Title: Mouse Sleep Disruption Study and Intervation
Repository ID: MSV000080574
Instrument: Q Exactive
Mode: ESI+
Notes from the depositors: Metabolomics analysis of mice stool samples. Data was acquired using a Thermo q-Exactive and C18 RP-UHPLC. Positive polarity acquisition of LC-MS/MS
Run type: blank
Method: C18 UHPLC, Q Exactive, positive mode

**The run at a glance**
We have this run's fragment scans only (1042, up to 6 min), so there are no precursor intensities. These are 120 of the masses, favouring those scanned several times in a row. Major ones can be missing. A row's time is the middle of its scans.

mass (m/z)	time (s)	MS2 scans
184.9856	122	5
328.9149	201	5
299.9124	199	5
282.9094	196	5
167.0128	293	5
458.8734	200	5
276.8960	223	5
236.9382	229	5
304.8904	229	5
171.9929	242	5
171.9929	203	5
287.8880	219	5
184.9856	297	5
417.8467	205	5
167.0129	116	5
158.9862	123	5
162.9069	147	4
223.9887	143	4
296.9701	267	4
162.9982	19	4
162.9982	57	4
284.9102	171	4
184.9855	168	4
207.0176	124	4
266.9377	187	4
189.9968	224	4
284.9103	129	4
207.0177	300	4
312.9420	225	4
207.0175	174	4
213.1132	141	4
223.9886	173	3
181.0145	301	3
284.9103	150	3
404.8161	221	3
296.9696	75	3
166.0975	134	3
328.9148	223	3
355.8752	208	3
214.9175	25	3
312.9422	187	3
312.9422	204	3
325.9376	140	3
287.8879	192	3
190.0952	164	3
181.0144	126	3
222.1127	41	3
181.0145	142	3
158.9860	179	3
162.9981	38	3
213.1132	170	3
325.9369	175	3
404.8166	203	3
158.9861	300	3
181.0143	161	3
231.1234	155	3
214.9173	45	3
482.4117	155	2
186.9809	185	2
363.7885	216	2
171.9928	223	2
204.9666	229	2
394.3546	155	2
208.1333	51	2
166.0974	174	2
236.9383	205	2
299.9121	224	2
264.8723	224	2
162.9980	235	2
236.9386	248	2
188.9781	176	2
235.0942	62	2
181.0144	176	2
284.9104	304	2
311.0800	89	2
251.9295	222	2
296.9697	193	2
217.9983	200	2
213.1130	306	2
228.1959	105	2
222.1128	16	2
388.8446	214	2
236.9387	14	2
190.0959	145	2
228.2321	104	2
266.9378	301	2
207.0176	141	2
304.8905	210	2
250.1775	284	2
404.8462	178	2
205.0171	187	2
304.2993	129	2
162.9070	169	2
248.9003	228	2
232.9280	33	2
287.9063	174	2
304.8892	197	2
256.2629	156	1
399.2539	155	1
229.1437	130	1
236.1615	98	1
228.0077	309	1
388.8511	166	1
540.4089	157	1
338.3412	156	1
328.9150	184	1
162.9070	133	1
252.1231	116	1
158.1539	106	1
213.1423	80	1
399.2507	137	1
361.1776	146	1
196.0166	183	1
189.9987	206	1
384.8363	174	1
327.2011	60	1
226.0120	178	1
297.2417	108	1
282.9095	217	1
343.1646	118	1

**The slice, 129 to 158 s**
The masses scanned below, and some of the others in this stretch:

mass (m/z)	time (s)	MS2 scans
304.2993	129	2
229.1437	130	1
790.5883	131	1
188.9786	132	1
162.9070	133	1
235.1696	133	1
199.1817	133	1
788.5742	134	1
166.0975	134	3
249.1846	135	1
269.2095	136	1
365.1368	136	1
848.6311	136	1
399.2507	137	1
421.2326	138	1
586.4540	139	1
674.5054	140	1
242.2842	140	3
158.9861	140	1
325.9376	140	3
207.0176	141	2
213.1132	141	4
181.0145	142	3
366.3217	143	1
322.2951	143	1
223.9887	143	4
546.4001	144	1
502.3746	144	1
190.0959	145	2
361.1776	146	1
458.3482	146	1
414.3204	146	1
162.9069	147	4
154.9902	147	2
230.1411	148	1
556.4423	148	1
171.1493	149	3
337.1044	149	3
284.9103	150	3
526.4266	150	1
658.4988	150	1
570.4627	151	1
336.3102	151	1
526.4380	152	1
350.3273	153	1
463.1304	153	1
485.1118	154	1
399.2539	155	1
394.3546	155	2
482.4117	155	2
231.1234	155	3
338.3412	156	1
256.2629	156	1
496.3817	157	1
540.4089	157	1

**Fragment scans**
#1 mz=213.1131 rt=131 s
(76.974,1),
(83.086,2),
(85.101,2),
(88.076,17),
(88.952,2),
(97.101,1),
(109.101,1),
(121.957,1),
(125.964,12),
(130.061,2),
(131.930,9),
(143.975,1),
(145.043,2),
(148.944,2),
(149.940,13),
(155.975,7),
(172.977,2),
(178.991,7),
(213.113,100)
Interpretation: No annotation.

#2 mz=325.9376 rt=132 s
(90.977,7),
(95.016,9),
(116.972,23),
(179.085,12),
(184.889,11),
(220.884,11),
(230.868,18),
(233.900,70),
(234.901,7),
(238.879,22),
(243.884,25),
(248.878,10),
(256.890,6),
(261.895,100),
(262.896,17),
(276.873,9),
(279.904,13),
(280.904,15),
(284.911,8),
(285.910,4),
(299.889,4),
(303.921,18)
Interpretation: Likely inorganic or metal-containing ion. (p = 0.80)

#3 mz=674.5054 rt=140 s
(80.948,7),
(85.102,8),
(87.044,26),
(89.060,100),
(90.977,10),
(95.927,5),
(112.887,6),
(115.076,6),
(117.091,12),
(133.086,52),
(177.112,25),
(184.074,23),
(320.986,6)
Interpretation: Tentatively CCCCCCCCCCCOCCOCCOCCOCCOCCOCCOCCOCCOCCOCCOCCO or a related isomer (C33H68O12, [M+NH4]+). (p = 0.58). Likely class: Organooxygen compounds.
Annotated peaks: 85.102 = C6H13+ | 87.044 = C4H7O2+ | 89.060 = C4H9O2+ | 115.076 = C6H11O2+ | 117.091 = C6H13O2+ | 133.086 = C6H13O3+ | 177.112 = C8H17O4+

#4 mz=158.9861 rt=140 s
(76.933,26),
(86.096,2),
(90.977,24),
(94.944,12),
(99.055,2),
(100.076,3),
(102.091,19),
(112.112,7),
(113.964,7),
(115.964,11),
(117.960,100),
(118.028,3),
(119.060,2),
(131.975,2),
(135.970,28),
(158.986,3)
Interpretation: Likely inorganic or metal-containing ion. (p = 0.80)

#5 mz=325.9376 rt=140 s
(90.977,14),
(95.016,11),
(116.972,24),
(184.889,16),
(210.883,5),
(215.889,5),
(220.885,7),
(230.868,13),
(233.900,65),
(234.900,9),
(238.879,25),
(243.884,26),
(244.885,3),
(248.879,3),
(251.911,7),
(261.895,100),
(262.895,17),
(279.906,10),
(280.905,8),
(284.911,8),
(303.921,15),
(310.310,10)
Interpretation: Likely inorganic or metal-containing ion. (p = 0.80)

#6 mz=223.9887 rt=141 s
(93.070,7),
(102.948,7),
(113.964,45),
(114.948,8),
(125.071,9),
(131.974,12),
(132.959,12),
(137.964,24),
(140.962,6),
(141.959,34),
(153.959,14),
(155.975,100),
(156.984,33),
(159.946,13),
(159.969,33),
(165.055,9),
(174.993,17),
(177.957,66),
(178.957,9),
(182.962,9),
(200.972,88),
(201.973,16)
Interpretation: Likely inorganic or metal-containing ion. (p = 0.80)

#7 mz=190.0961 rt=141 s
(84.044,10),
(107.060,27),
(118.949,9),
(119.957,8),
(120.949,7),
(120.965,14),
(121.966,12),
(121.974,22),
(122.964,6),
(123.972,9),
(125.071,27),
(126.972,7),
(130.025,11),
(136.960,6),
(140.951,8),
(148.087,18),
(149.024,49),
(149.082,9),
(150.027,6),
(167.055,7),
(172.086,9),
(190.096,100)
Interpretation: Precursor loses H2O to 172.086, C2H2O to 148.087.

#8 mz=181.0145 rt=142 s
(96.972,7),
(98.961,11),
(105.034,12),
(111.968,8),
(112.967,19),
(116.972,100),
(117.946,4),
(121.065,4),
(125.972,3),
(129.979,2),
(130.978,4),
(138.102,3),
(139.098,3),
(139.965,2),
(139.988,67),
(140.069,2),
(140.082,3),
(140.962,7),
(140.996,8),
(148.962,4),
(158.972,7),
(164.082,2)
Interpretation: Likely inorganic or metal-containing ion. (p = 0.80)

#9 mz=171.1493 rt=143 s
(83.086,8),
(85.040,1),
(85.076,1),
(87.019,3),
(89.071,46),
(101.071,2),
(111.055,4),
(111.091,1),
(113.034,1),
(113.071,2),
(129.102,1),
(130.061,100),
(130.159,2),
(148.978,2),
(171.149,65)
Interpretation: C9H19N2O+; most likely C9H18N2O as [M+H]+. No structure assigned.

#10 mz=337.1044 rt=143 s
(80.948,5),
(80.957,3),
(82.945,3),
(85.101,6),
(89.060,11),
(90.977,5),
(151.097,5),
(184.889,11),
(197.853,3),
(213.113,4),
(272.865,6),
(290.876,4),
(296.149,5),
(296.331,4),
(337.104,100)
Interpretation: The ion is C18H18NaO5+. Another ion of the same compound would help confirm this.

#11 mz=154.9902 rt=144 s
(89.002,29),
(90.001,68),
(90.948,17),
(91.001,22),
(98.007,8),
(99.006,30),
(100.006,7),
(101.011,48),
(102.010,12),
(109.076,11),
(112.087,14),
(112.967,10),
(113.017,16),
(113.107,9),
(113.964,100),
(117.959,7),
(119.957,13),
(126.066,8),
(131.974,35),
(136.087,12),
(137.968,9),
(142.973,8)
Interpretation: Reads as iron adduct ion (FeC4H7N2O+). This scan alone may not settle the call. (p = 0.90)

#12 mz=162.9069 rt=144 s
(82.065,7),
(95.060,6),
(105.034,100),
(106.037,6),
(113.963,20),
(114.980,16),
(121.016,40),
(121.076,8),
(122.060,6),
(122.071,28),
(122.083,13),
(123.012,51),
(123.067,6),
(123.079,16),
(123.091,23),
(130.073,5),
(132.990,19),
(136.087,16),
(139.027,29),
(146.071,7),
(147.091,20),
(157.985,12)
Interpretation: Unknown.

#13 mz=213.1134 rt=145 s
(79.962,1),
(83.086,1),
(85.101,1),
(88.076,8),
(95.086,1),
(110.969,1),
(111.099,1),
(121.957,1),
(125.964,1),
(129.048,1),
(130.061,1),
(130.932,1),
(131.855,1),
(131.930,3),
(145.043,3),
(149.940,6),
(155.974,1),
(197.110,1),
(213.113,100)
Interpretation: Unknown.

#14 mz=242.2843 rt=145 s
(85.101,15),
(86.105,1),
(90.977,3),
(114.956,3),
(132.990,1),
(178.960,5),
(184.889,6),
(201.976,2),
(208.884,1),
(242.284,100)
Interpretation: The ion is C16H36N+.

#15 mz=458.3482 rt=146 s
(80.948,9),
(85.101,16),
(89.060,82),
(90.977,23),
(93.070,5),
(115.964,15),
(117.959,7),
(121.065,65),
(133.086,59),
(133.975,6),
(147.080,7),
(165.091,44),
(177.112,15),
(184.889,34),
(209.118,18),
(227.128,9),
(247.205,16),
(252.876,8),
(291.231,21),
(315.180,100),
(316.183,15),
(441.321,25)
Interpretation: C25H48NO6+; most likely C25H44O6 as [M+NH4]+. No structure assigned. (p = 0.97).
Annotated peaks: 85.101 = C6H13+ | 93.070 = C7H9+ | 121.065 = C8H9O+ | 147.080 = C10H11O+ | 165.091 = C10H13O2+ | 209.118 = C12H17O3+ | 227.128 = C12H19O4+ | 247.205 = C17H27O+ | 315.180 = C16H27O6+ | 441.321 = C25H45O6+
Possible structures for C25H44O6 [M+NH4]+ (probability): CCCCCCC(C)(C)c1ccc(OCCOCCOCCOCCOCCO)cc1 28% | CCCCCCCCCc1ccc(OCCOCCOCCOCCOCCO)cc1 14% | other 58%

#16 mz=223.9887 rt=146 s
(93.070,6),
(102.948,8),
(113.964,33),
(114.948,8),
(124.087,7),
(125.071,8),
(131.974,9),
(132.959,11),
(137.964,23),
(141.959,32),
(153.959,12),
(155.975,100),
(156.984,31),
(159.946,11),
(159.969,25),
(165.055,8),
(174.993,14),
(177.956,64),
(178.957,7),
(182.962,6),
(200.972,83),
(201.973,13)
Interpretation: Likely inorganic or metal-containing ion. (p = 0.80)

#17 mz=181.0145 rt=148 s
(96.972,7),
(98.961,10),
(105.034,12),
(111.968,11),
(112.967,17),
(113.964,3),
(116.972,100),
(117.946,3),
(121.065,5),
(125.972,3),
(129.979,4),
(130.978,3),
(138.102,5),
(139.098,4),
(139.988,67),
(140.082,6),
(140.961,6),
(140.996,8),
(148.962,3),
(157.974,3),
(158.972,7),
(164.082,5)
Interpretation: Likely inorganic or metal-containing ion. (p = 0.80)

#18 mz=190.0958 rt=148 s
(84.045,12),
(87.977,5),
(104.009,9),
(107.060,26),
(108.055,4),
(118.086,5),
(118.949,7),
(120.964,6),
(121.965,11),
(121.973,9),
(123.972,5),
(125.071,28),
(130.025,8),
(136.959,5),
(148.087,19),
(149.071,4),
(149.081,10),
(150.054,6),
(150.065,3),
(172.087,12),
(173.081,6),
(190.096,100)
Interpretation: Best ion formula, uncertain: C10H12N3O+. This scan alone may not settle the call. (p = 0.62).
Annotated peaks: 84.045 = C4H6NO+ | 107.060 = C6H7N2+ | 108.055 = C5H6N3+ | 125.071 = C6H9N2O+ | 148.087 = C8H10N3+ | 149.071 = C8H9N2O+ | 150.065 = C7H8N3O+ | 172.087 = C10H10N3+ | 190.096 = precursor

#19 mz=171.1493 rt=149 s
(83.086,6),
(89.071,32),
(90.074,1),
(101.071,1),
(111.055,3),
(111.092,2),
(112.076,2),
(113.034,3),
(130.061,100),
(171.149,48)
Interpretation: C9H19N2O+; most likely C9H18N2O as [M+H]+. No structure assigned. Much of the strong signal is not assigned to this ion.

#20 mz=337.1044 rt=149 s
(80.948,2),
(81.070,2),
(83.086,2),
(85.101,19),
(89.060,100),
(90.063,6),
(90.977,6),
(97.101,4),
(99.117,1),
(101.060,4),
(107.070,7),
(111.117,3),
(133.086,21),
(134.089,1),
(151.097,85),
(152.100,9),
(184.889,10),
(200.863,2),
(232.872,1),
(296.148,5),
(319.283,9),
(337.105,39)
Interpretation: [M+Na]+ of C18H18O5, probably Diethylene glycol dibenzoate, O=C(OCCOCCOC(=O)c1ccccc1)c1ccccc1. Another ion of the same compound would help confirm this. (p = 0.78).
Annotated peaks: 85.101 = C6H13+ | 97.101 = C7H13+ | 101.060 = C5H9O2+ | 107.070 = C4H11O3+ | 337.105 = precursor

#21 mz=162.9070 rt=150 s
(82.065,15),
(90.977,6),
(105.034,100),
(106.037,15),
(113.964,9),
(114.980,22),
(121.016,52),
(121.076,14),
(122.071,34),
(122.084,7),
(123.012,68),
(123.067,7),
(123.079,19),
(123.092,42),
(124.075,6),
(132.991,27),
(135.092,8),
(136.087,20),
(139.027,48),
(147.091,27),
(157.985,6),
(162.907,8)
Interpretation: Unknown.

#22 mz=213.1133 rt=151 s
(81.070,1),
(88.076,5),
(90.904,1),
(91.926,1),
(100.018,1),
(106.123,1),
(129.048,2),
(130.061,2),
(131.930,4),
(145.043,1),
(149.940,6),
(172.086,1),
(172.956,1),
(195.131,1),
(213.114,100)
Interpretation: Best ion formula, uncertain: C12H13N4+. Another ion of the same compound would help confirm this.

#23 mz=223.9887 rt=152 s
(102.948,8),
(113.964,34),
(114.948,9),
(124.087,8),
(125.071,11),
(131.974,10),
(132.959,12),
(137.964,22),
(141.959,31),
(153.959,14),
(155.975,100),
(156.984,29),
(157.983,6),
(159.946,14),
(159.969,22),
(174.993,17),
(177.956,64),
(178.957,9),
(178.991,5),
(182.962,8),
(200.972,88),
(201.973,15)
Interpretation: Likely inorganic or metal-containing ion. (p = 0.80)

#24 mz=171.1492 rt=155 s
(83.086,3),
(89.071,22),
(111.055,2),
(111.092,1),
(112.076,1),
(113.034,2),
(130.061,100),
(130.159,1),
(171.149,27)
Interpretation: C9H19N2O+; most likely C9H18N2O as [M+H]+. No structure assigned. Much of the strong signal is not assigned to this ion.

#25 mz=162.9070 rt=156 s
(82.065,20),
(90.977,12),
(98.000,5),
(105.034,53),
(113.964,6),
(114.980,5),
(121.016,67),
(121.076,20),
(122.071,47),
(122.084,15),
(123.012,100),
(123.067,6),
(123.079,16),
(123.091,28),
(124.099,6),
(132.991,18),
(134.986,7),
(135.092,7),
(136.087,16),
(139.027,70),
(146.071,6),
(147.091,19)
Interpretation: Not annotated.

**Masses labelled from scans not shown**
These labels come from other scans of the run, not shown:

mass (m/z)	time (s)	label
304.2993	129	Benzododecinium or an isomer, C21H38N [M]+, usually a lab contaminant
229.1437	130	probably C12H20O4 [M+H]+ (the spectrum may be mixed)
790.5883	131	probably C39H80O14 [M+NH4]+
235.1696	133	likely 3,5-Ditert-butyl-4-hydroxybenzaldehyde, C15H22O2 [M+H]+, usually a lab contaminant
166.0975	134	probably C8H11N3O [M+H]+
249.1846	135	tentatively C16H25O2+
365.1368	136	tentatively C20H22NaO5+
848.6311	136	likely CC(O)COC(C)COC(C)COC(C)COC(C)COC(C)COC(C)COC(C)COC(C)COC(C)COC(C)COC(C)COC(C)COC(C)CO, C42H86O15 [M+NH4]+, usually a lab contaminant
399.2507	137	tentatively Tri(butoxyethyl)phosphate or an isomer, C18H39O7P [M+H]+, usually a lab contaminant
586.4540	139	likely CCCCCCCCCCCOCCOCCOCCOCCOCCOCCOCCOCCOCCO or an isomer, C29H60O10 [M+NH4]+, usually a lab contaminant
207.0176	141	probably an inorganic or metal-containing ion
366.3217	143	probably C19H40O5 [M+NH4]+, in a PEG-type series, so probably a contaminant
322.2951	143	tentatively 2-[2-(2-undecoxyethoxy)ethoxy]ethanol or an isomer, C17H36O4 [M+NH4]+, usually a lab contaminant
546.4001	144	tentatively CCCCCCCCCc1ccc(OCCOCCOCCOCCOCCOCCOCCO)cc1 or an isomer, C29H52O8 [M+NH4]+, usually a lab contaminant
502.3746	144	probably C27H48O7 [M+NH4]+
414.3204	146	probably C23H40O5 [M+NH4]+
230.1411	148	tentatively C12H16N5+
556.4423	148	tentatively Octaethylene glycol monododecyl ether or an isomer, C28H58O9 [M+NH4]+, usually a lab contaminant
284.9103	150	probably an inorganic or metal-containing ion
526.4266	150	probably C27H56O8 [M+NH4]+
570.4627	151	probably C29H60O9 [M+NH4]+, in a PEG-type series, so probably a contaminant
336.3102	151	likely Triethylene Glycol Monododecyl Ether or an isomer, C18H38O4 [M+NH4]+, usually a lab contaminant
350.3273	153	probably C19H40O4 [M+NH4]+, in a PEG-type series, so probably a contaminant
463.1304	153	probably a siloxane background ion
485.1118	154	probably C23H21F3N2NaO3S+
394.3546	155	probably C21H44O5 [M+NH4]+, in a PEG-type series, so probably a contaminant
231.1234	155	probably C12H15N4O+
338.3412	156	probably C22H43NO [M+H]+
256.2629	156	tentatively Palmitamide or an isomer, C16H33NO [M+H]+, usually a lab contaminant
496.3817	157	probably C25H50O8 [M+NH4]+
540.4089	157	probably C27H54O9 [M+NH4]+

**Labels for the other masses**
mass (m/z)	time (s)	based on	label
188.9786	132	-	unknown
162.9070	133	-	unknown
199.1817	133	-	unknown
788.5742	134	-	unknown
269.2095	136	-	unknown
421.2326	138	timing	probably [M+Na]+ of the molecule that gives 399.2507 (tentatively Tri(butoxyethyl)phosphate or an isomer), usually a lab contaminant
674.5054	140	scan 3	tentatively CCCCCCCCCCCOCCOCCOCCOCCOCCOCCOCCOCCOCCOCCOCCO or an isomer, C33H68O12 [M+NH4]+, usually a lab contaminant
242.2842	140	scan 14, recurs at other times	probably C16H36N+ (perhaps background, or a peak's tail)
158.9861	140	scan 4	probably an inorganic or metal-containing ion
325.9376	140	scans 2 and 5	probably an inorganic or metal-containing ion
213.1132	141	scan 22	tentatively C12H13N4+
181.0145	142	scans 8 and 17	probably an inorganic or metal-containing ion
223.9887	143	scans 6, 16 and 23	probably an inorganic or metal-containing ion
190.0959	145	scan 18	tentatively C10H12N3O+
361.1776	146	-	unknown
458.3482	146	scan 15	probably C25H44O6 [M+NH4]+
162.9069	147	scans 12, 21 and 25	unknown
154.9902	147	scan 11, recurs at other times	probably an iron adduct ion (perhaps background, or a peak's tail)
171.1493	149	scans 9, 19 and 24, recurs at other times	probably C9H18N2O [M+H]+ (perhaps background, or a peak's tail)
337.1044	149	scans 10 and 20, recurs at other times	likely Diethylene glycol dibenzoate, C18H18O5 [M+Na]+, usually a lab contaminant (perhaps background, or a peak's tail)
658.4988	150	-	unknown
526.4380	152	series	likely a PEG-type polymer or detergent, in a series with steps of C2H4O
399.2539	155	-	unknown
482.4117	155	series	likely a PEG-type polymer or detergent, in a series with steps of C2H4O

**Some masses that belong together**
- At 137 s, 2 masses probably come from one molecule, tentatively Tri(butoxyethyl)phosphate or an isomer (C18H39O7P), usually a lab contaminant: 399.2507 [M+H]+ and 421.2326 [M+Na]+.